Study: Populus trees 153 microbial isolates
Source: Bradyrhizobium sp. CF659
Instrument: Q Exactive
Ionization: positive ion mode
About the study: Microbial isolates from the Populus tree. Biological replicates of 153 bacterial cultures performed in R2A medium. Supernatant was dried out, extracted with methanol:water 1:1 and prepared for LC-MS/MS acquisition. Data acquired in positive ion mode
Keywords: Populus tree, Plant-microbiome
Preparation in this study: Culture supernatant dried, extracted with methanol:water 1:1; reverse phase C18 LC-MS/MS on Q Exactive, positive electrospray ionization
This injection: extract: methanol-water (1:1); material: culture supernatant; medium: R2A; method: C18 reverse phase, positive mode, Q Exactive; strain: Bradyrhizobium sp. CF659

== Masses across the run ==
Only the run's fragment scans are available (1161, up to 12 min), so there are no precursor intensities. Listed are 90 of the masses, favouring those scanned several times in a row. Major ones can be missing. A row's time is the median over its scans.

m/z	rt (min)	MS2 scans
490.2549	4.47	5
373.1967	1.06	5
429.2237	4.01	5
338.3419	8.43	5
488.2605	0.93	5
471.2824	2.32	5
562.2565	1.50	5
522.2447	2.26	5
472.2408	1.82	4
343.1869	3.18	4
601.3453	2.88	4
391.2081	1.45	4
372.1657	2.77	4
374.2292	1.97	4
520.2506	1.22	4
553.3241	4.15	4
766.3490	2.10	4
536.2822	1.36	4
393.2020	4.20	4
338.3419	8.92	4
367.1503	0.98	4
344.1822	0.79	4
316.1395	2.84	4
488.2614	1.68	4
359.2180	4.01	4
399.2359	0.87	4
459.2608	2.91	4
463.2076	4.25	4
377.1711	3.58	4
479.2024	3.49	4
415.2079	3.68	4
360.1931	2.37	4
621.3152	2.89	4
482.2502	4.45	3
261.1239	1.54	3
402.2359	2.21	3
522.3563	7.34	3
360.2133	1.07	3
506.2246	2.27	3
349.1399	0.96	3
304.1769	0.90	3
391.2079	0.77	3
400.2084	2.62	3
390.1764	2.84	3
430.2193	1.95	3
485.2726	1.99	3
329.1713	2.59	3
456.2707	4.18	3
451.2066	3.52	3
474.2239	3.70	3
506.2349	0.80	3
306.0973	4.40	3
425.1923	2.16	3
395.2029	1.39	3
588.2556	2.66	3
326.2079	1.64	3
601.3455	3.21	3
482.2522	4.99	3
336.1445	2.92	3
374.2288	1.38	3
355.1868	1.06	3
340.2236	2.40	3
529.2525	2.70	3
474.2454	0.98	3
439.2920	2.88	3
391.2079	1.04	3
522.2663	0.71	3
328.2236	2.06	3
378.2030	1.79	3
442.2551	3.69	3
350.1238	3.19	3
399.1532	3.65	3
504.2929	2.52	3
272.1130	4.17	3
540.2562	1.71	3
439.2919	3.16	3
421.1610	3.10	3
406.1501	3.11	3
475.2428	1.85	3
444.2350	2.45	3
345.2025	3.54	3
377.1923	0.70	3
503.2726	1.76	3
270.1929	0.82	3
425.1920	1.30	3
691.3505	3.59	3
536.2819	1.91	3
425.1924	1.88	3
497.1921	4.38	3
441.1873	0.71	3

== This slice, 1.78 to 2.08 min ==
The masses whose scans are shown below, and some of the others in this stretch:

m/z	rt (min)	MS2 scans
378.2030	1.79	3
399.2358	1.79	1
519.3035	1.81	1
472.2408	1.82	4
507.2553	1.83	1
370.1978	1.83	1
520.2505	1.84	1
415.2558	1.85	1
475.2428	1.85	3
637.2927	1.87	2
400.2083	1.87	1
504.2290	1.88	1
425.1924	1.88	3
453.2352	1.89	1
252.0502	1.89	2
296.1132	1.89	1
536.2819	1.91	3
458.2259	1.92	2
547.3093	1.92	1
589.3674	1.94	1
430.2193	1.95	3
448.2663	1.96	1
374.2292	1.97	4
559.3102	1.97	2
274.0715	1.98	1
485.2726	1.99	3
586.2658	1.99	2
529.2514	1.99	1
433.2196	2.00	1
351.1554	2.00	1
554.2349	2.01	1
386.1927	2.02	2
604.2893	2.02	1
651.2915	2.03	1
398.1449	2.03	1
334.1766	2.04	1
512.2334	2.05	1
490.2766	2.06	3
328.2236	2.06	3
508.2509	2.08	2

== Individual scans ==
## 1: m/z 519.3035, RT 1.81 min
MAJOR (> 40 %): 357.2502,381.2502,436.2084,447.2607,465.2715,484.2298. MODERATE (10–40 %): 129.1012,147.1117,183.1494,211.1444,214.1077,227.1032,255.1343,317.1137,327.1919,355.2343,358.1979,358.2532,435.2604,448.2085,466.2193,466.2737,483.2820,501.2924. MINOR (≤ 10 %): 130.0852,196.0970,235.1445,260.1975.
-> C23H43N4O9+; most likely C23H42N4O9 as [M+H]+. No structure assigned.
Peaks: 501.2924 = C23H41N4O8+ (loss of H2O) | 483.2820 = C23H39N4O7+ (loss of 2 H2O) | 465.2715 = C23H37N4O6+ (loss of 3 H2O) | 358.1979 = C16H28N3O6+ | 357.2502 = C17H33N4O4+ | 327.1919 = C16H27N2O5+ | 260.1975 = C12H26N3O3+ | 255.1343 = C12H19N2O4+ | 235.1445 = C13H19N2O2+ | 227.1032 = C10H15N2O4+ | 214.1077 = C10H16NO4+ | 211.1444 = C11H19N2O2+ | 196.0970 = C10H14NO3+ | 183.1494 = C10H19N2O+

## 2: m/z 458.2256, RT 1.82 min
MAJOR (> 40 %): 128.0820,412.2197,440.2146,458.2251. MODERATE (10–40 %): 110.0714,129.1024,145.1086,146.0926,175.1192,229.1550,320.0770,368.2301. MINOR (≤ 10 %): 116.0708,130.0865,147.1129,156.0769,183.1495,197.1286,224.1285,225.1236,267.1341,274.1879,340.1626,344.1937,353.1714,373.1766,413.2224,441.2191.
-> C19H32N5O8+; most likely C19H31N5O8 as [M+H]+. No structure assigned. A better scan would help confirm this.
Peaks: 458.2251 = C19H32N5O8+ (precursor) | 440.2146 = C19H30N5O7+ (loss of H2O) | 412.2197 = C18H30N5O6+ (loss of CH2O2) | 373.1766 = C18H23N5O4+• | 368.2301 = C17H30N5O4+ (loss of C2H2O4) | 353.1714 = C17H25N2O6+ | 344.1937 = C14H26N5O5+ | 340.1626 = C14H22N5O5+ | 274.1879 = C11H24N5O3+ | 267.1341 = C13H19N2O4+ | 229.1550 = C11H21N2O3+ | 225.1236 = C11H17N2O3+ | 224.1285 = C12H18NO3+ | 197.1286 = C10H17N2O2+ | 183.1495 = C10H19N2O+ | 175.1192 = C6H15N4O2+ | 156.0769 = C6H10N3O2+ | 147.1129 = C6H15N2O2+ | 146.0926 = C5H12N3O2+ | 145.1086 = C5H13N4O+ | 128.0820 = C5H10N3O+ | 116.0708 = C5H10NO2+ | 110.0714 = C5H8N3+

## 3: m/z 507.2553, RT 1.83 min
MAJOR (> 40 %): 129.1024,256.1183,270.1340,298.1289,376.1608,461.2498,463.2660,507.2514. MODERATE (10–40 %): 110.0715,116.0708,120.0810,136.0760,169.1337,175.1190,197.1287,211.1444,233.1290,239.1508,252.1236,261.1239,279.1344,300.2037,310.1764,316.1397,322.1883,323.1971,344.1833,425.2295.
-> Mass differences fit CO2 to 463.2660, CH2O2 to 461.2498. Formula candidates: C22H39N2O11+ 0.88. If right, neutral C22H38N2O11, [M+H]+. Under C22H39N2O11+: fragment formulas: 463.2660 C21H39N2O9+, 461.2498 C21H37N2O9+, 425.2295 C21H33N2O7+, 376.1608 C16H26NO9+, 323.1971 C17H27N2O4+, 316.1397 C14H22NO7+, 298.1289 C14H20NO6+, 270.1340 C13H20NO5+, 261.1239 C14H17N2O3+, 256.1183 C12H18NO5+, 252.1236 C13H18NO4+, 233.1290 C13H17N2O2+, 211.1444 C11H19N2O2+, 197.1287 C10H17N2O2+, 169.1337 C9H17N2O+, 136.0760 C8H10NO+, 116.0708 C5H10NO2+. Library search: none.

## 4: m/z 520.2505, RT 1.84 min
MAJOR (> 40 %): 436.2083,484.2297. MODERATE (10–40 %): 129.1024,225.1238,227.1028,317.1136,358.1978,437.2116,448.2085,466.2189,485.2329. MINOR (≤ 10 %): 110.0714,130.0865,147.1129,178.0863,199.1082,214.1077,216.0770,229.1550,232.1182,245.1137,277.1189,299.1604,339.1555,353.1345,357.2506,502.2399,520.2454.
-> Ion formula probably C22H38N3O11+.
Peaks: 520.2454 = C22H38N3O11+ (precursor) | 502.2399 = C22H36N3O10+ (loss of H2O) | 484.2297 = C22H34N3O9+ (loss of 2 H2O) | 466.2189 = C22H32N3O8+ (loss of 3 H2O) | 448.2085 = C22H30N3O7+ | 436.2083 = C21H30N3O7+ | 358.1978 = C16H28N3O6+ | 339.1555 = C16H23N2O6+ | 299.1604 = C14H23N2O5+ | 277.1189 = C14H17N2O4+ | 245.1137 = C10H17N2O5+ | 232.1182 = C10H18NO5+ | 229.1550 = C11H21N2O3+ | 227.1028 = C10H15N2O4+ | 225.1238 = C11H17N2O3+ | 216.0770 = C11H10N3O2+ | 214.1077 = C10H16NO4+ | 199.1082 = C9H15N2O3+ | 178.0863 = C10H12NO2+ | 147.1129 = C6H15N2O2+ | 130.0865 = C6H12NO2+ | 110.0714 = C5H8N3+

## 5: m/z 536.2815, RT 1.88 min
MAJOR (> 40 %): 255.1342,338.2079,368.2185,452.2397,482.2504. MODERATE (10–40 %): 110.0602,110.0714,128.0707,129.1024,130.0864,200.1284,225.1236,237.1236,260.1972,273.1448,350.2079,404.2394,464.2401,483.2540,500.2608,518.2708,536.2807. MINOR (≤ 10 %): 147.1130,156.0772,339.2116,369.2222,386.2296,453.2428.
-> Mass differences fit H2O to 518.2708, 2 H2O to 500.2608, 3 H2O to 482.2504, C5H8O4 to 404.2394. Small ions: 147.1130 C6H15N2O2+, 130.0864 C6H12NO2+, 128.0707 C6H10NO2+, 110.0714 C5H8N3+, 110.0602 C6H8NO+. Formula candidates: C23H42N3O11+ 0.28. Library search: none.

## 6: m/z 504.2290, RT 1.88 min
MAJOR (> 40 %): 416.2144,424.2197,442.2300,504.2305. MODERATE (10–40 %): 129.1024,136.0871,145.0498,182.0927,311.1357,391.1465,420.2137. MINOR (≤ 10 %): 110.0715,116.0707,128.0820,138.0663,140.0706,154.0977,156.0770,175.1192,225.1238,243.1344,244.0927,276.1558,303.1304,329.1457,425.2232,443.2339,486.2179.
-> Mass differences fit H2O to 486.2179. Small ions: 156.0770 C6H10N3O2+, 154.0977 C7H12N3O+, 145.0498 C6H9O4+, 140.0706 C7H10NO2+, 138.0663 C6H8N3O+, 136.0871 C7H10N3+, 128.0820 C5H10N3O+, 116.0707 C5H10NO2+, 110.0715 C5H8N3+. No formula scored well. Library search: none.

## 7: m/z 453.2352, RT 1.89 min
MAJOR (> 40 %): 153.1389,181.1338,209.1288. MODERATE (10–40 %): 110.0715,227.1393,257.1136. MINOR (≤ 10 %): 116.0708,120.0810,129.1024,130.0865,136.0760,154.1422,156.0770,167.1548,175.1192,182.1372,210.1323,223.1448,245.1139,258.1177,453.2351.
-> C21H33N4O7+; most likely C21H32N4O7 as [M+H]+. No structure assigned.
Peaks: 453.2351 = C21H33N4O7+ (precursor) | 257.1136 = C11H17N2O5+ | 227.1393 = C11H19N2O3+ | 209.1288 = C11H17N2O2+ | 181.1338 = C10H17N2O+ | 156.0770 = C6H10N3O2+ | 153.1389 = C9H17N2+ | 110.0715 = C5H8N3+

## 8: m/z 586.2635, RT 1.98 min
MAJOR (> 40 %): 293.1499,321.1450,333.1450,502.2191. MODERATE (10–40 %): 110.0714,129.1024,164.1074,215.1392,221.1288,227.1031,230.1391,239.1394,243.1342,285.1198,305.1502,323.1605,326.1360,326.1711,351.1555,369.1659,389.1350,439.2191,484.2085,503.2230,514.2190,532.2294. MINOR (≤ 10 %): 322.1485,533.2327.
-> Small ions: 164.1074 C10H14NO+, 110.0714 C5H8N3+. Possible markers: 110.0714 (histidine immonium). No formula scored well. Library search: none.

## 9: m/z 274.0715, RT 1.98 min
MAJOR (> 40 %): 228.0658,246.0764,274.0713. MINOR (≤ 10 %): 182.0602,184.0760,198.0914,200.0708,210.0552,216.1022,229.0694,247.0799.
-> C14H12NO5+; most likely C14H11NO5 as [M+H]+. No structure assigned.
Peaks: 274.0713 = C14H12NO5+ (precursor) | 246.0764 = C13H12NO4+ (loss of CO) | 228.0658 = C13H10NO3+ (loss of CH2O2) | 200.0708 = C12H10NO2+ (loss of C2H2O3) | 184.0760 = C12H10NO+ (loss of C2H2O4)

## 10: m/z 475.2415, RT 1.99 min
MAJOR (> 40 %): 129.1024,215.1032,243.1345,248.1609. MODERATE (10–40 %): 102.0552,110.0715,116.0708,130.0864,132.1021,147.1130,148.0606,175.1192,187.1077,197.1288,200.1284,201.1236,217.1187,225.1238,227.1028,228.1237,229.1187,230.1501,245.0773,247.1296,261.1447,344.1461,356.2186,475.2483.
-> C20H35N4O9+; most likely C20H34N4O9 as [M+H]+. No structure assigned. A better scan would help confirm this.
Peaks: 356.2186 = C17H30N3O5+ | 344.1461 = C14H22N3O7+ | 261.1447 = C11H21N2O5+ | 248.1609 = C10H22N3O4+ | 247.1296 = C10H19N2O5+ | 245.0773 = C9H13N2O6+ | 243.1345 = C11H19N2O4+ | 230.1501 = C10H20N3O3+ | 229.1187 = C10H17N2O4+ | 228.1237 = C11H18NO4+ | 227.1028 = C10H15N2O4+ | 225.1238 = C11H17N2O3+ | 217.1187 = C9H17N2O4+ | 215.1032 = C9H15N2O4+ | 201.1236 = C9H17N2O3+ | 200.1284 = C10H18NO3+ | 197.1288 = C10H17N2O2+ | 187.1077 = C8H15N2O3+ | 175.1192 = C6H15N4O2+ | 148.0606 = C5H10NO4+ | 147.1130 = C6H15N2O2+ | 132.1021 = C6H14NO2+ | 130.0864 = C6H12NO2+ | 116.0708 = C5H10NO2+ | 110.0715 = C5H8N3+ | 102.0552 = C4H8NO2+

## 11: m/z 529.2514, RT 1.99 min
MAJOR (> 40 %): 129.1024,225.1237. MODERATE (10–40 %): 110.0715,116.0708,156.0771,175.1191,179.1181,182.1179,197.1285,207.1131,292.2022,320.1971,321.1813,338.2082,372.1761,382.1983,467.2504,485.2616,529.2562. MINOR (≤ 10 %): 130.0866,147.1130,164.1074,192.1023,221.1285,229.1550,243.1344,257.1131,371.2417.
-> Mass differences fit CO2 to 485.2616. Small ions: 164.1074 C10H14NO+, 156.0771 C6H10N3O2+, 147.1130 C6H15N2O2+, 130.0866 C6H12NO2+, 116.0708 C5H10NO2+, 110.0715 C5H8N3+. Possible markers: 110.0715 (histidine immonium). Formula candidates: C23H37N4O10+ 0.11. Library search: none.

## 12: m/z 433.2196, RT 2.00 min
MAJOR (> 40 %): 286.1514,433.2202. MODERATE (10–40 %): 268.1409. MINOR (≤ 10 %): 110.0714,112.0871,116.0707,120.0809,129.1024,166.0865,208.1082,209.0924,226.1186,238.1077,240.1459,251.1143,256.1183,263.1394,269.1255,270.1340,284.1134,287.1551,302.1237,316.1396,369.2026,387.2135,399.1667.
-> C20H29N6O5+; most likely C20H28N6O5 as [M+H]+. No structure assigned.
Peaks: 433.2202 = C20H29N6O5+ (precursor) | 387.2135 = C19H27N6O3+ (loss of CH2O2) | 316.1396 = C15H18N5O3+ | 302.1237 = C14H16N5O3+ | 286.1514 = C11H20N5O4+ | 284.1134 = C14H14N5O2+ | 268.1409 = C11H18N5O3+ | 256.1183 = C12H18NO5+ | 251.1143 = C11H15N4O3+ | 240.1459 = C10H18N5O2+ | 209.0924 = C10H13N2O3+ | 166.0865 = C9H12NO2+

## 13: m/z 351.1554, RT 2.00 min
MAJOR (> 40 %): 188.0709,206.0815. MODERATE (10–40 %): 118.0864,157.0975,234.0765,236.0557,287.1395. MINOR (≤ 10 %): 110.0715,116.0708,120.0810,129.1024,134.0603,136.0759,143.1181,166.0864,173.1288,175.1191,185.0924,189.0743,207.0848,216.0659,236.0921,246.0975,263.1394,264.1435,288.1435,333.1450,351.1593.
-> C17H23N2O6+; most likely C17H22N2O6 as [M+H]+. No structure assigned.
Peaks: 351.1593 = C17H23N2O6+ (precursor) | 333.1450 = C17H21N2O5+ (loss of H2O) | 287.1395 = C16H19N2O3+ (loss of CH2O2 + H2O) | 263.1394 = C14H19N2O3+ (loss of C3H4O3) | 236.0557 = C11H10NO5+ | 234.0765 = C12H12NO4+ | 216.0659 = C12H10NO3+ | 206.0815 = C11H12NO3+ | 188.0709 = C11H10NO2+ | 185.0924 = C8H13N2O3+ | 173.1288 = C8H17N2O2+ | 166.0864 = C9H12NO2+ | 157.0975 = C7H13N2O2+ | 143.1181 = C7H15N2O+ | 136.0759 = C8H10NO+ | 134.0603 = C8H8NO+ | 118.0864 = C5H12NO2+

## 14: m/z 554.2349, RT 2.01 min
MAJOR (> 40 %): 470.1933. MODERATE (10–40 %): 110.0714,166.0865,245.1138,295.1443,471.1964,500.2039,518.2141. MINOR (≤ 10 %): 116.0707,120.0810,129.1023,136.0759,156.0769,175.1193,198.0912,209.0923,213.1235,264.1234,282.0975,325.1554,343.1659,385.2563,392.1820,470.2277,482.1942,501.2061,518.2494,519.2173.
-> Mass differences fit 2 H2O to 518.2141, 3 H2O to 500.2039. Small ions: 136.0759 C8H10NO+, 110.0714 C5H8N3+. Formula candidates: C25H36N3O11+ 0.28. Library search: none.

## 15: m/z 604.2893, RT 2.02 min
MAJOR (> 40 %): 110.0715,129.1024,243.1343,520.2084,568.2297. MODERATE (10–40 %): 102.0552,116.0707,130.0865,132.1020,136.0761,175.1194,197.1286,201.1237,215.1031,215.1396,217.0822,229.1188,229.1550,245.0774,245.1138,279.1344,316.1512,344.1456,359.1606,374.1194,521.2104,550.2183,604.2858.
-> Small ions: 136.0761 C8H10NO+, 132.1020 C6H14NO2+, 130.0865 C6H12NO2+, 116.0707 C5H10NO2+, 110.0715 C5H8N3+, 102.0552 C4H8NO2+. Possible markers: 136.0761 (tyrosine immonium), 110.0715 (histidine immonium). No formula scored well. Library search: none.

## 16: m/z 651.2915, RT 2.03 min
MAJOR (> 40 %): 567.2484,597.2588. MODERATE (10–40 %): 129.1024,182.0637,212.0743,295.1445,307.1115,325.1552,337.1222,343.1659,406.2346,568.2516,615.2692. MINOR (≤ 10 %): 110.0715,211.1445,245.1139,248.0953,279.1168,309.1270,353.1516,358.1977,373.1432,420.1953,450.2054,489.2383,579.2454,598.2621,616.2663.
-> C27H47N4O12S+; most likely C27H46N4O12S as [M+H]+. No structure assigned.
Peaks: 615.2692 = C27H43N4O10S+ (loss of 2 H2O) | 597.2588 = C27H41N4O9S+ (loss of 3 H2O) | 489.2383 = C21H37N4O7S+ | 406.2346 = C21H32N3O5+ | 373.1432 = C16H25N2O6S+ | 358.1977 = C16H28N3O6+ | 353.1516 = C17H25N2O4S+ | 248.0953 = C10H18NO4S+ | 245.1139 = C10H17N2O5+ | 212.0743 = C10H14NO2S+ | 211.1445 = C11H19N2O2+ | 182.0637 = C9H12NOS+ | 110.0715 = C5H8N3+

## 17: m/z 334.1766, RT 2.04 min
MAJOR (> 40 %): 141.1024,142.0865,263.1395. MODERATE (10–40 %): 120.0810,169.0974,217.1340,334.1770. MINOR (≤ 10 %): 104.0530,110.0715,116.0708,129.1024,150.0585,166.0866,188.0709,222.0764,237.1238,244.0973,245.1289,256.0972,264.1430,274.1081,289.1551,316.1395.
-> C17H24N3O4+; most likely C17H23N3O4 as [M+H]+. No structure assigned.
Peaks: 334.1770 = C17H24N3O4+ (precursor) | 289.1551 = C16H21N2O3+ (loss of CH3NO) | 263.1395 = C14H19N2O3+ (loss of C3H5NO) | 245.1289 = C14H17N2O2+ (loss of C3H7NO2) | 244.0973 = C14H14NO3+ (loss of C3H10N2O) | 237.1238 = C12H17N2O3+ (loss of C5H7NO) | 217.1340 = C13H17N2O+ | 169.0974 = C8H13N2O2+ | 166.0866 = C9H12NO2+ | 142.0865 = C7H12NO2+ | 141.1024 = C7H13N2O+

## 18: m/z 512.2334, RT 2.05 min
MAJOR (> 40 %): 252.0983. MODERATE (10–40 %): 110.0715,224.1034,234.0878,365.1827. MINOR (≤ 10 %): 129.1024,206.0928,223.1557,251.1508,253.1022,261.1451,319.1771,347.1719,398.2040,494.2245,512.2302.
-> C22H34N5O9+; most likely C22H33N5O9 as [M+H]+. No structure assigned. Likely class: Polypeptides.
Peaks: 512.2302 = C22H34N5O9+ (precursor) | 494.2245 = C22H32N5O8+ (loss of H2O) | 261.1451 = C11H21N2O5+ | 252.0983 = C11H14N3O4+ | 234.0878 = C11H12N3O3+ | 224.1034 = C10H14N3O3+ | 110.0715 = C5H8N3+

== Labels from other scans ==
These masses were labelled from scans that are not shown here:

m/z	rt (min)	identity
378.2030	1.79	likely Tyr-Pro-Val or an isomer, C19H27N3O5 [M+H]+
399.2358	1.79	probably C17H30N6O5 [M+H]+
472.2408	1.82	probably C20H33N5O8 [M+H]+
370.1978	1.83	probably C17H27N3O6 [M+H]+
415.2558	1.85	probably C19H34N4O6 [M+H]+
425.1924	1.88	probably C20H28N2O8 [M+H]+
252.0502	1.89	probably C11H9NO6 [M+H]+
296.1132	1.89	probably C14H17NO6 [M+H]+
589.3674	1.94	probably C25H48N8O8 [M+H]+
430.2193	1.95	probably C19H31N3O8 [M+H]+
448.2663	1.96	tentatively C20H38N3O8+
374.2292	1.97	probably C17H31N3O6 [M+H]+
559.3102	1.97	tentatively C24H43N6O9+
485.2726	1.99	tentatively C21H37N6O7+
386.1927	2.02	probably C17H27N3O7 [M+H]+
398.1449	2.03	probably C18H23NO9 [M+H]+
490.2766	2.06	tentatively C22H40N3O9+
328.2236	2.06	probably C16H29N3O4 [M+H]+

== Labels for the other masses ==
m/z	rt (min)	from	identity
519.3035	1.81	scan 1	probably C23H42N4O9 [M+H]+
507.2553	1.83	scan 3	unassigned
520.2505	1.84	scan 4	tentatively C22H38N3O11+
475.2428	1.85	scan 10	probably C20H34N4O9 [M+H]+
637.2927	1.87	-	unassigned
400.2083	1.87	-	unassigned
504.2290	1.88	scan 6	unassigned
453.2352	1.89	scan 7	probably C21H32N4O7 [M+H]+
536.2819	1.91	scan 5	unassigned
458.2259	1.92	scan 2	probably C19H31N5O8 [M+H]+
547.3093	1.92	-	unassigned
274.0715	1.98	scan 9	probably C14H11NO5 [M+H]+
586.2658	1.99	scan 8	unassigned
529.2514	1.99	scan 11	unassigned
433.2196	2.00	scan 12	probably C20H28N6O5 [M+H]+
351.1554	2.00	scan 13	probably C17H22N2O6 [M+H]+
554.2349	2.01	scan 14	unassigned
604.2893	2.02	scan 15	unassigned
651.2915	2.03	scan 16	probably C27H46N4O12S [M+H]+
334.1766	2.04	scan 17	probably C17H23N3O4 [M+H]+
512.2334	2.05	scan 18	probably C22H33N5O9 [M+H]+
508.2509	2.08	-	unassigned